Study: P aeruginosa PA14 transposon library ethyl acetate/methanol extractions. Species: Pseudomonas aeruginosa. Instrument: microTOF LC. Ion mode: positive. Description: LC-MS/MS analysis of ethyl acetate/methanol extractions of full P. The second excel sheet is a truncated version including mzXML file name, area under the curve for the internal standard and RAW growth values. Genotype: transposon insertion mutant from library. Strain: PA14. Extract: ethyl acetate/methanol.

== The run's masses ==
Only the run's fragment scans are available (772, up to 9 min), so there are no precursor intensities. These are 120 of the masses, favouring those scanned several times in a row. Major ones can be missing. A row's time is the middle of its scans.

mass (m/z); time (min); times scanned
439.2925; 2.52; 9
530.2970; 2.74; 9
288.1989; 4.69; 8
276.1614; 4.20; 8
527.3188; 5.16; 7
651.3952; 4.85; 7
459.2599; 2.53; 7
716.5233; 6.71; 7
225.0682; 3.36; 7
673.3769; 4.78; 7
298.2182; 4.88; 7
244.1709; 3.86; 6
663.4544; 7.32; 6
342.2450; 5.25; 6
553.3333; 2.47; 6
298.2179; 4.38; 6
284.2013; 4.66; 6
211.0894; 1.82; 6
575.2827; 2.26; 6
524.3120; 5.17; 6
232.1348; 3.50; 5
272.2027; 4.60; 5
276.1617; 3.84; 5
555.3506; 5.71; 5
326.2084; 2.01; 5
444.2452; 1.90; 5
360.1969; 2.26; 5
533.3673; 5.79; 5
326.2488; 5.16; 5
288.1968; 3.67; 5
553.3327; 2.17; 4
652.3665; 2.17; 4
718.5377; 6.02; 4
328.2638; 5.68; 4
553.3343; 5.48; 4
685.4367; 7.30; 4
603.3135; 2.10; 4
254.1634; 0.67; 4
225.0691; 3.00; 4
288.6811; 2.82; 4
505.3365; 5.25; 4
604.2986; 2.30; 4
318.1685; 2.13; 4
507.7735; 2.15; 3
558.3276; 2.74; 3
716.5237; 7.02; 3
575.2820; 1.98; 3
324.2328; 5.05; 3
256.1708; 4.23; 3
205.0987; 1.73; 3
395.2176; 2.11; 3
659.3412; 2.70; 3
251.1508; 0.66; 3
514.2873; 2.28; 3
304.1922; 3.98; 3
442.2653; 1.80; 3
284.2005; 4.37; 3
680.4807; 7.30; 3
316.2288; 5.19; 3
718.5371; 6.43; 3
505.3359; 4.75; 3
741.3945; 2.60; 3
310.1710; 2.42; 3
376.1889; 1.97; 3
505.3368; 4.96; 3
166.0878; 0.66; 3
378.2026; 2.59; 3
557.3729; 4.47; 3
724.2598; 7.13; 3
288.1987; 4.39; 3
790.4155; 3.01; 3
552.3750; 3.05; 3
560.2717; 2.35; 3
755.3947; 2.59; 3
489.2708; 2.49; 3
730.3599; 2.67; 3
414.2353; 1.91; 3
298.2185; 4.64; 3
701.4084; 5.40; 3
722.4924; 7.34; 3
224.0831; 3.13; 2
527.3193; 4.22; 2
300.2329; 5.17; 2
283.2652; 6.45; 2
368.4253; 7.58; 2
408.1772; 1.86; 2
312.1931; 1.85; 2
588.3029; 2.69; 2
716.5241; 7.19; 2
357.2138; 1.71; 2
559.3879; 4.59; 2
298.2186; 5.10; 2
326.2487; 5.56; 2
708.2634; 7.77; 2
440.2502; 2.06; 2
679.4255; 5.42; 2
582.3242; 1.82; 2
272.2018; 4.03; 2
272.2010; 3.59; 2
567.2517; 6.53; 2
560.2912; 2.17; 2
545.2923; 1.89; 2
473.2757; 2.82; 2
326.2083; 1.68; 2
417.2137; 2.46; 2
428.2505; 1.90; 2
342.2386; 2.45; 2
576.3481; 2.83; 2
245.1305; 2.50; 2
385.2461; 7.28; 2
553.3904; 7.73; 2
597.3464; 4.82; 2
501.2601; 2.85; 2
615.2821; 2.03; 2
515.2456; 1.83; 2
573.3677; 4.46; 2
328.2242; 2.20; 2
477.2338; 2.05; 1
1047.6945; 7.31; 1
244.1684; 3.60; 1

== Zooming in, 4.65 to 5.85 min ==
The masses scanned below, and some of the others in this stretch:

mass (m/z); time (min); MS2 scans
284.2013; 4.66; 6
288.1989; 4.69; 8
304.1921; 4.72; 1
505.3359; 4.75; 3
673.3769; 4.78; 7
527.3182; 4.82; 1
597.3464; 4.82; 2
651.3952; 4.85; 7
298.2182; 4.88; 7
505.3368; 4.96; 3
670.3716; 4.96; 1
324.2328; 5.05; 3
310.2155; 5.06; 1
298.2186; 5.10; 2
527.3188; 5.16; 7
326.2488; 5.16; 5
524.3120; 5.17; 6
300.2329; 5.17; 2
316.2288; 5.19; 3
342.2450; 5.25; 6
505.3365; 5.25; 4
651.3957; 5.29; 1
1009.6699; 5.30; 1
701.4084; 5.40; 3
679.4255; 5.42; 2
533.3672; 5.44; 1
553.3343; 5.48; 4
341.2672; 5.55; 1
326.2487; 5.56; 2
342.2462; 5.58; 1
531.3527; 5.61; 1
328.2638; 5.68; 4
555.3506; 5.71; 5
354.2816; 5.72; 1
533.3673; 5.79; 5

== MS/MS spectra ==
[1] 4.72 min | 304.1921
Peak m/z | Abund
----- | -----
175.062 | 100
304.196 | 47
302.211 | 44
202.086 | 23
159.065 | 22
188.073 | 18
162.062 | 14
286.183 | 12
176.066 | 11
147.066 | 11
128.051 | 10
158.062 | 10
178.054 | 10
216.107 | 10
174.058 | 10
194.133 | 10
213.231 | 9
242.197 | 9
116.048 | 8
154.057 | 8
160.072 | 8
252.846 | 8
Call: Tentative composition C18H26NO3+.

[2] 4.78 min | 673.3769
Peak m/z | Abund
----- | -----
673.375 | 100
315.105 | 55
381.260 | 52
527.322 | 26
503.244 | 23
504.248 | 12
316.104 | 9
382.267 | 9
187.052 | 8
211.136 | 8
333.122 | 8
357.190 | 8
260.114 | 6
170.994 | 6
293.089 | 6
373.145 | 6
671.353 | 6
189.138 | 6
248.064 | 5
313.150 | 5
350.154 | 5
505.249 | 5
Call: [M+Na]+ of C32H58O13; a weak lead is Rha-Rha-C10-C10, CCCCCCCC(CC(=O)O)OC(=O)CC(CCCCCCC)OC1OC(C)C(O)C(O)C1OC1OC(C)C(O)C(O)C1O or something close to it.
Peak formulas, by exact mass:
- 673.375 precursor
- 313.150 C12H25O9+
- 293.089 C11H17O9+

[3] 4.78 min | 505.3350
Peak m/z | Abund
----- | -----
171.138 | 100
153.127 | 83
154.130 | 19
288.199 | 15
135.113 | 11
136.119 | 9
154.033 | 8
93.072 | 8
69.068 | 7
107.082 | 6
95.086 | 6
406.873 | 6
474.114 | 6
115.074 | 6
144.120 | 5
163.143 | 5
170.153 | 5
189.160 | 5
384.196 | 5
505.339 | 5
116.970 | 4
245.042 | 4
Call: [M+H]+ of C26H48O9; a weak lead is Rha-C10-C10, CCCCCCCC(CC(=O)O)OC(=O)CC(CCCCCCC)OC1OC(C)C(O)C(O)C1O or something close to it. A better scan would help confirm this.
Peak formulas, by exact mass:
- 505.339 precursor
- 171.138 C10H19O2+
- 153.127 C10H17O+
- 115.074 C6H11O2+
- 95.086 C7H11+
Candidates for C26H48O9 [M+H]+, with the chance of each:
- Rha-C10-C10, CCCCCCCC(CC(=O)O)OC(=O)CC(CCCCCCC)OC1OC(C)C(O)C(O)C1O: 23%
- CCCCCCCCCCCC(CC(=O)O)OC(=O)CC(CCC)OC1OC(C)C(O)C(O)C1O: 6%
- other: 71%

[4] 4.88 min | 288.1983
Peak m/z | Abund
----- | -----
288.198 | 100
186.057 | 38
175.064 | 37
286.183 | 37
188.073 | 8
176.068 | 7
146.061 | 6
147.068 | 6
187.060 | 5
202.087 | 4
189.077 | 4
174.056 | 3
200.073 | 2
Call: Probably not a sample metabolite as such: calcium adduct ion, CaC17H30N+.

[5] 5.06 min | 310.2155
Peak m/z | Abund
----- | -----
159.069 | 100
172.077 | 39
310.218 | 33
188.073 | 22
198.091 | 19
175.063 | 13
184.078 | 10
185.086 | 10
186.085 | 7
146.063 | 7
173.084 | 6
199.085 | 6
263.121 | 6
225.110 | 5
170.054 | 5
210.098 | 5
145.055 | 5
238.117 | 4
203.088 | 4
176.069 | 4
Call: Likely formula C21H27NO ([M+H]+, ion C21H28NO+). A better scan would help confirm this.
Peak formulas, by exact mass:
- 310.218 precursor
- 198.091 C13H12NO+
- 172.077 C11H10NO+

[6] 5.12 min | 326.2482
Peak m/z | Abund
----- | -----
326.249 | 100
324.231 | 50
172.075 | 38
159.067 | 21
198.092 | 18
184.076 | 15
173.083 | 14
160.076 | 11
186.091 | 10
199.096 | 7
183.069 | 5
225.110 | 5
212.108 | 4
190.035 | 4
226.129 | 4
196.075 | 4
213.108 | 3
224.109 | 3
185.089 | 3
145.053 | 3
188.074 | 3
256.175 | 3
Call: Likely formula C22H31NO ([M+H]+, ion C22H32NO+).
Peak formulas, by exact mass:
- 326.249 precursor
- 212.108 C14H14NO+
- 198.092 C13H12NO+
- 186.091 C12H12NO+
- 184.076 C12H10NO+
- 172.075 C11H10NO+
- 160.076 C10H10NO+

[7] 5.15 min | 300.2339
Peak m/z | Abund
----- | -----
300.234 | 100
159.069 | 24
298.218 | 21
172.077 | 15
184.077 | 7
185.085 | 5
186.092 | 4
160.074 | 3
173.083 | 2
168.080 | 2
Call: Likely 2-Undecyl-4(1H)-quinolinone, CCCCCCCCCCCc1cc(=O)c2ccccc2[nH]1 or a close isomer (C20H29NO, [M+H]+).
Peak formulas, by exact mass:
- 300.234 precursor
- 186.092 C12H12NO+
- 172.077 C11H10NO+

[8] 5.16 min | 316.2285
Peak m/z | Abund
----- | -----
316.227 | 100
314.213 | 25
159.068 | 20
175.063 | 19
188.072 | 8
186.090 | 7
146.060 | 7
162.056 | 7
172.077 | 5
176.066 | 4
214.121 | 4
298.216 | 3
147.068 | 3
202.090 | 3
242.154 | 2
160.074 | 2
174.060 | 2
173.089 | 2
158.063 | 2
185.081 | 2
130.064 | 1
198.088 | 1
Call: Tentative composition C20H30NO2+.
Peak formulas, by exact mass:
- 316.227 precursor
- 298.216 C20H28NO+ (H2O lost)
- 242.154 C16H20NO+ (C4H10O lost)
- 214.121 C14H16NO+
- 188.072 C11H10NO2+
- 186.090 C12H12NO+
- 172.077 C11H10NO+
- 162.056 C9H8NO2+
- 146.060 C9H8NO+
- 130.064 C9H8N+

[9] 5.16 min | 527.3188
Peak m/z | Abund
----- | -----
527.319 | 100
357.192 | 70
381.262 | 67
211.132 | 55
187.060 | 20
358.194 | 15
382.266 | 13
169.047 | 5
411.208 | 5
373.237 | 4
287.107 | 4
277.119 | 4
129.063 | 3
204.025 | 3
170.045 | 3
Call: Likely Rha-C10-C10, CCCCCCCC(CC(=O)O)OC(=O)CC(CCCCCCC)OC1OC(C)C(O)C(O)C1O or a close isomer (C26H48O9, [M+Na]+).
Peak formulas, by exact mass:
- 527.319 precursor
- 373.237 C23H33O4+
- 169.047 C6H10NaO4+

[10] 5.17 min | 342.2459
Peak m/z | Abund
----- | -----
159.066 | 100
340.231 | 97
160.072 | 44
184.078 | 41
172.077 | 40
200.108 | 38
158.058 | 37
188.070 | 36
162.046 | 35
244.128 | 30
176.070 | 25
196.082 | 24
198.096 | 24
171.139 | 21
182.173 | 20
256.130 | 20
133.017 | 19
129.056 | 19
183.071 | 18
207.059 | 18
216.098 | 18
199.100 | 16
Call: Tentative composition C22H32NO2+.

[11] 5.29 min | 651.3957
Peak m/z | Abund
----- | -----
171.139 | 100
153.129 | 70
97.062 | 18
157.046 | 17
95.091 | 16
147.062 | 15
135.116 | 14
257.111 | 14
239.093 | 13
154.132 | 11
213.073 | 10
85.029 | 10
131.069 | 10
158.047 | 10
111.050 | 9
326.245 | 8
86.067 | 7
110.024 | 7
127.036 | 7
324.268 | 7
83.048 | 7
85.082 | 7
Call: Likely formula C32H58O13 ([M+H]+, ion C32H59O13+). Much of the strong signal is not assigned to this ion.

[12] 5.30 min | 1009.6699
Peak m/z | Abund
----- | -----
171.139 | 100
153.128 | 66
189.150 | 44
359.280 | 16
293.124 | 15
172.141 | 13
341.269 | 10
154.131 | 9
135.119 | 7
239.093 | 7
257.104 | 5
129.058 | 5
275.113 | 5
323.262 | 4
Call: [2M+H]+ of C26H48O9; a weak lead is Rha-C10-C10, CCCCCCCC(CC(=O)O)OC(=O)CC(CCCCCCC)OC1OC(C)C(O)C(O)C1O or something close to it. This ion alone may not settle the call.
Peak formulas, by exact mass:
- 359.280 C20H39O5+
- 341.269 C20H37O4+
- 293.124 C12H21O8+
- 275.113 C12H19O7+
- 257.104 C12H17O6+
- 239.093 C12H15O5+
- 189.150 C10H21O3+
- 171.139 C10H19O2+
- 153.128 C10H17O+
- 135.119 C10H15+

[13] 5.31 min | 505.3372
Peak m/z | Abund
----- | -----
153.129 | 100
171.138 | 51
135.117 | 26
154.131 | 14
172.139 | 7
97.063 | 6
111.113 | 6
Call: Comes out with scan 12, and together they fit one molecule, C26H48O9, as [2M+H]+ there and [M+H]+ here. Likely Rha-C10-C10, CCCCCCCC(CC(=O)O)OC(=O)CC(CCCCCCC)OC1OC(C)C(O)C(O)C1O or a close isomer (C26H48O9, [M+H]+). Likely class: Fatty Acyls.
Peak formulas, by exact mass:
- 171.138 C10H19O2+
- 153.129 C10H17O+
- 135.117 C10H15+

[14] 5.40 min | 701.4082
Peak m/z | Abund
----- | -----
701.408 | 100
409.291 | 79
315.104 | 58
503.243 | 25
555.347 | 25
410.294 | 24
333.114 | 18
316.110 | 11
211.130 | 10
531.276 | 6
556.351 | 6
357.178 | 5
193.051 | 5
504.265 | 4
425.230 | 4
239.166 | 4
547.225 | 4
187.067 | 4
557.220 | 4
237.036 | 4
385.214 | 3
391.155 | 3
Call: [M+Na]+ of C34H62O13; a weak lead is CCCCCCCCCC(CC(=O)O)OC(=O)CC(CCCCCCC)OC1OC(C)C(O)C(O)C1OC1OC(C)C(O)C(O)C1O or something close to it. Likely class: Fatty Acyls.
Peak formulas, by exact mass:
- 701.408 precursor
- 555.347 C28H52NaO9+
- 357.178 C14H29O10+
- 239.166 C14H23O3+
- 237.036 C9H10NaO6+
- 211.130 C10H20NaO3+
- 193.051 C10H9O4+
Candidates for C34H62O13 [M+Na]+, with the chance of each:
- CCCCCCCCCC(CC(=O)O)OC(=O)CC(CCCCCCC)OC1OC(C)C(O)C(O)C1OC1OC(C)C(O)C(O)C1O: 38%
- other: 62%

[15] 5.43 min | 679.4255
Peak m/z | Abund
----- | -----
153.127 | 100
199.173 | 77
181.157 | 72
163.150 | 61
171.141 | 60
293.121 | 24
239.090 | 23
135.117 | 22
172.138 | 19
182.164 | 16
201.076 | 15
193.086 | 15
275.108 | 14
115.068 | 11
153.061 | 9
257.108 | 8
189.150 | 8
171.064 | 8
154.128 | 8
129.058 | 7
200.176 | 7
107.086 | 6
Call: Comes out with scan 14, and together they fit one molecule, C34H62O13, as [M+Na]+ there and [M+H]+ here. From this scan alone: [M+H]+ of C34H62O13; a weak lead is CCCCCCCCCC(CC(=O)OC(CCCCCCC)CC(=O)O)OC1OC(C)C(O)C(O)C1OC1OC(C)C(O)C(O)C1O or something close to it.
Peak formulas, by exact mass:
- 275.108 C19H15O2+
- 239.090 C12H15O5+
- 201.076 C9H13O5+
- 193.086 C11H13O3+
- 189.150 C10H21O3+
- 181.157 C12H21O+
- 171.064 C8H11O4+
- 163.150 C12H19+
- 153.127 C10H17O+
- 135.117 C10H15+
- 107.086 C8H11+
Candidates for C34H62O13 [M+H]+, with the chance of each:
- CCCCCCCCCC(CC(=O)OC(CCCCCCC)CC(=O)O)OC1OC(C)C(O)C(O)C1OC1OC(C)C(O)C(O)C1O: 18%
- CCCCCCCCCC(CC(=O)O)OC(=O)CC(CCCCCCC)OC1OC(C)C(O)C(O)C1OC1OC(C)C(O)C(O)C1O: 14%
- other: 68%

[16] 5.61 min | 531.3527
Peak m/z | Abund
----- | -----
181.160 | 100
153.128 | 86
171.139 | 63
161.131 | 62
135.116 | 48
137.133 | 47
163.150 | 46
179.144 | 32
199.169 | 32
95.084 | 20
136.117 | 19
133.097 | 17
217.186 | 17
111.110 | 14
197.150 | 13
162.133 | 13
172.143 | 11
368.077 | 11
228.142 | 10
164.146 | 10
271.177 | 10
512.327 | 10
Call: [M+H]+ of C28H50O9; a weak lead is CCCCC=CCCCC(CC(=O)OC(CCCCCCC)CC(=O)O)OC1OC(C)C(O)C(O)C1O or something close to it. Likely class: Fatty Acyls. A better scan would help confirm this.
Peak formulas, by exact mass:
- 199.169 C12H23O2+
- 181.160 C12H21O+
- 179.144 C12H19O+
- 171.139 C10H19O2+
- 161.131 C12H17+
- 153.128 C10H17O+
- 137.133 C10H17+
- 135.116 C10H15+
- 95.084 C7H11+
Candidates for C28H50O9 [M+H]+, with the chance of each:
- CCCCC=CCCCC(CC(=O)OC(CCCCCCC)CC(=O)O)OC1OC(C)C(O)C(O)C1O: 33%
- CCCCCCCC=CC(CC(=O)O)OC(=O)CC(CCCCCCC)OC1OC(C)C(O)C(O)C1O (in silico): 3%
- other: 64%

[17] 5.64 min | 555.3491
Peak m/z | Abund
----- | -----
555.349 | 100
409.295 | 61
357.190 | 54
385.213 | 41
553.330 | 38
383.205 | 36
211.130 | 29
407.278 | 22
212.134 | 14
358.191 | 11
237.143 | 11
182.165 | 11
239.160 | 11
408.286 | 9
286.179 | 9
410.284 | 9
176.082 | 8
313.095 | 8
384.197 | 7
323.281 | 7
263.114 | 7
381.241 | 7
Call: [M+Na]+ of C28H52O9; a weak lead is CCCCCCCCCC(CC(=O)O)OC(=O)CC(CCCCCCC)OC1OC(C)C(O)C(O)C1O or something close to it. Likely class: Fatty Acyls.
Peak formulas, by exact mass:
- 555.349 precursor
- 407.278 C22H40NaO5+
- 383.205 C18H32NaO7+
- 263.114 C11H19O7+
- 239.160 C12H24NaO3+
- 211.130 C10H20NaO3+
Candidates for C28H52O9 [M+Na]+, with the chance of each:
- CCCCCCCCCC(CC(=O)O)OC(=O)CC(CCCCCCC)OC1OC(C)C(O)C(O)C1O: 44%
- CCCCCCCCCC(CC(=O)OC(CCCCCCC)CC(=O)O)OC1OC(C)C(O)C(O)C1O: 11%
- other: 45%

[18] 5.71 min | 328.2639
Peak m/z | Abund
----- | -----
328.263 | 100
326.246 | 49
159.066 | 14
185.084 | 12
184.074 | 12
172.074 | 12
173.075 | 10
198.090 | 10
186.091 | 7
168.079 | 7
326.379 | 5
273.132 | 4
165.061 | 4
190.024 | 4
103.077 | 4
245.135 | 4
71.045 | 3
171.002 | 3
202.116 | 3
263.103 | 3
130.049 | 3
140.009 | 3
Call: The ion is C22H34NO+.

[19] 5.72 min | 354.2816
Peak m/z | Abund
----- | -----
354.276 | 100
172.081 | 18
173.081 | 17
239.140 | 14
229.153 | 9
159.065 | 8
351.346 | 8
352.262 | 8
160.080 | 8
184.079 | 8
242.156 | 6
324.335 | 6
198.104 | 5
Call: Tentative composition C24H36NO+. A better scan would help confirm this.

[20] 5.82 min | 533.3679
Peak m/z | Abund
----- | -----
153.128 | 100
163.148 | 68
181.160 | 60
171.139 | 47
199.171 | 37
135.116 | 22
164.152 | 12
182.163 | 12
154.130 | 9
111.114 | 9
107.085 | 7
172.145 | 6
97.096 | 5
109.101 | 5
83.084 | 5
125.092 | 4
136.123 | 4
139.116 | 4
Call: Comes out with scan 17, and together they fit one molecule, C28H52O9, as [M+Na]+ there and [M+H]+ here. From this scan alone: [M+H]+ of C28H52O9; a weak lead is CCCCCCCCCC(CC(=O)OC(CCCCCCC)CC(=O)O)OC1OC(C)C(O)C(O)C1O or something close to it.
Peak formulas, by exact mass:
- 199.171 C12H23O2+
- 181.160 C12H21O+
- 171.139 C10H19O2+
- 163.148 C12H19+
- 153.128 C10H17O+
- 135.116 C10H15+
- 109.101 C8H13+
- 107.085 C8H11+
- 83.084 C6H11+
Candidates for C28H52O9 [M+H]+, with the chance of each:
- CCCCCCCCCC(CC(=O)OC(CCCCCCC)CC(=O)O)OC1OC(C)C(O)C(O)C1O: 26%
- CCCCCCCCCC(CC(=O)O)OC(=O)CC(CCCCCCC)OC1OC(C)C(O)C(O)C1O: 18%
- other: 56%

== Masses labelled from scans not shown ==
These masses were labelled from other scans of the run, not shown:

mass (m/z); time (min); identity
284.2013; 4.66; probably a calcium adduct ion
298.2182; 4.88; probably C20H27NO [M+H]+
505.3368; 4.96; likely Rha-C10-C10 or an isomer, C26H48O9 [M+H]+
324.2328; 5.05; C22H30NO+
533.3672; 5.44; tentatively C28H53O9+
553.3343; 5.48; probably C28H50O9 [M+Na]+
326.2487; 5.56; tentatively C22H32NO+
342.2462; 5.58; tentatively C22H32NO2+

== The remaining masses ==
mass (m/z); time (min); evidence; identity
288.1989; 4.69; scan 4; probably a calcium adduct ion
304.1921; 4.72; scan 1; tentatively C18H26NO3+
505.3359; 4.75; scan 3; tentatively Rha-C10-C10 or an isomer, C26H48O9 [M+H]+
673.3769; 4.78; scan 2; tentatively Rha-Rha-C10-C10 or an isomer, C32H58O13 [M+Na]+
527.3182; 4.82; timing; probably [M+Na]+ of the molecule that gives 505.3359 (tentatively Rha-C10-C10 or an isomer)
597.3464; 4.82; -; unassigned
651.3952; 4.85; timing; probably [M+H]+ of the molecule that gives 673.3769 (tentatively Rha-Rha-C10-C10 or an isomer)
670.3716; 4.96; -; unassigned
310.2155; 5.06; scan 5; probably C21H27NO [M+H]+
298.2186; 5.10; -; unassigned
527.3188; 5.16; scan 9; likely Rha-C10-C10 or an isomer, C26H48O9 [M+Na]+
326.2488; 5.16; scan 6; probably C22H31NO [M+H]+
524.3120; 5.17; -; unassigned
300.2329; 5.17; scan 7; likely 2-Undecyl-4(1H)-quinolinone or an isomer, C20H29NO [M+H]+
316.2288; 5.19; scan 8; tentatively C20H30NO2+
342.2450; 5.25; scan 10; tentatively C22H32NO2+
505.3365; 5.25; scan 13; likely Rha-C10-C10 or an isomer, C26H48O9 [M+H]+
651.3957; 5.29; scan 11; probably C32H58O13 [M+H]+ (the spectrum may be mixed)
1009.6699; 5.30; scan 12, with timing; probably [2M+H]+ of the molecule that gives 505.3365 (likely Rha-C10-C10 or an isomer)
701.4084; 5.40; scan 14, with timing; tentatively CCCCCCCCCC(CC(=O)O)OC(=O)CC(CCCCCCC)OC1OC(C)C(O)C(O)C1OC1OC(C)C(O)C(O)C1O or an isomer, C34H62O13 [M+Na]+, though it may just be [M+Na]+ of the molecule that gives 679.4255 (C34H62O13)
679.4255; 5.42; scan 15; tentatively CCCCCCCCCC(CC(=O)OC(CCCCCCC)CC(=O)O)OC1OC(C)C(O)C(O)C1OC1OC(C)C(O)C(O)C1O or an isomer, C34H62O13 [M+H]+
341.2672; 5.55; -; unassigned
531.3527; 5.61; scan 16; tentatively CCCCC=CCCCC(CC(=O)OC(CCCCCCC)CC(=O)O)OC1OC(C)C(O)C(O)C1O or an isomer, C28H50O9 [M+H]+
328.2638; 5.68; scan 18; probably C22H34NO+
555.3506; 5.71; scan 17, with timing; tentatively CCCCCCCCCC(CC(=O)O)OC(=O)CC(CCCCCCC)OC1OC(C)C(O)C(O)C1O or an isomer, C28H52O9 [M+Na]+, though it may just be [M+Na]+ of the molecule that gives 533.3673 (C28H52O9)
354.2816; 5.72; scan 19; tentatively C24H36NO+
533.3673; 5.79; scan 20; tentatively CCCCCCCCCC(CC(=O)OC(CCCCCCC)CC(=O)O)OC1OC(C)C(O)C(O)C1O or an isomer, C28H52O9 [M+H]+

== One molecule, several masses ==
- At 4.75 min, 2 masses probably come from one molecule, tentatively Rha-C10-C10 or an isomer (C26H48O9): 505.3359 [M+H]+ and 527.3182 [M+Na]+.
- At 4.78 min, 2 masses probably come from one molecule, tentatively Rha-Rha-C10-C10 or an isomer (C32H58O13): 673.3769 [M+Na]+ and 651.3952 [M+H]+.
- At 5.25 min, 2 masses probably come from one molecule, likely Rha-C10-C10 or an isomer (C26H48O9): 505.3365 [M+H]+ and 1009.6699 [2M+H]+.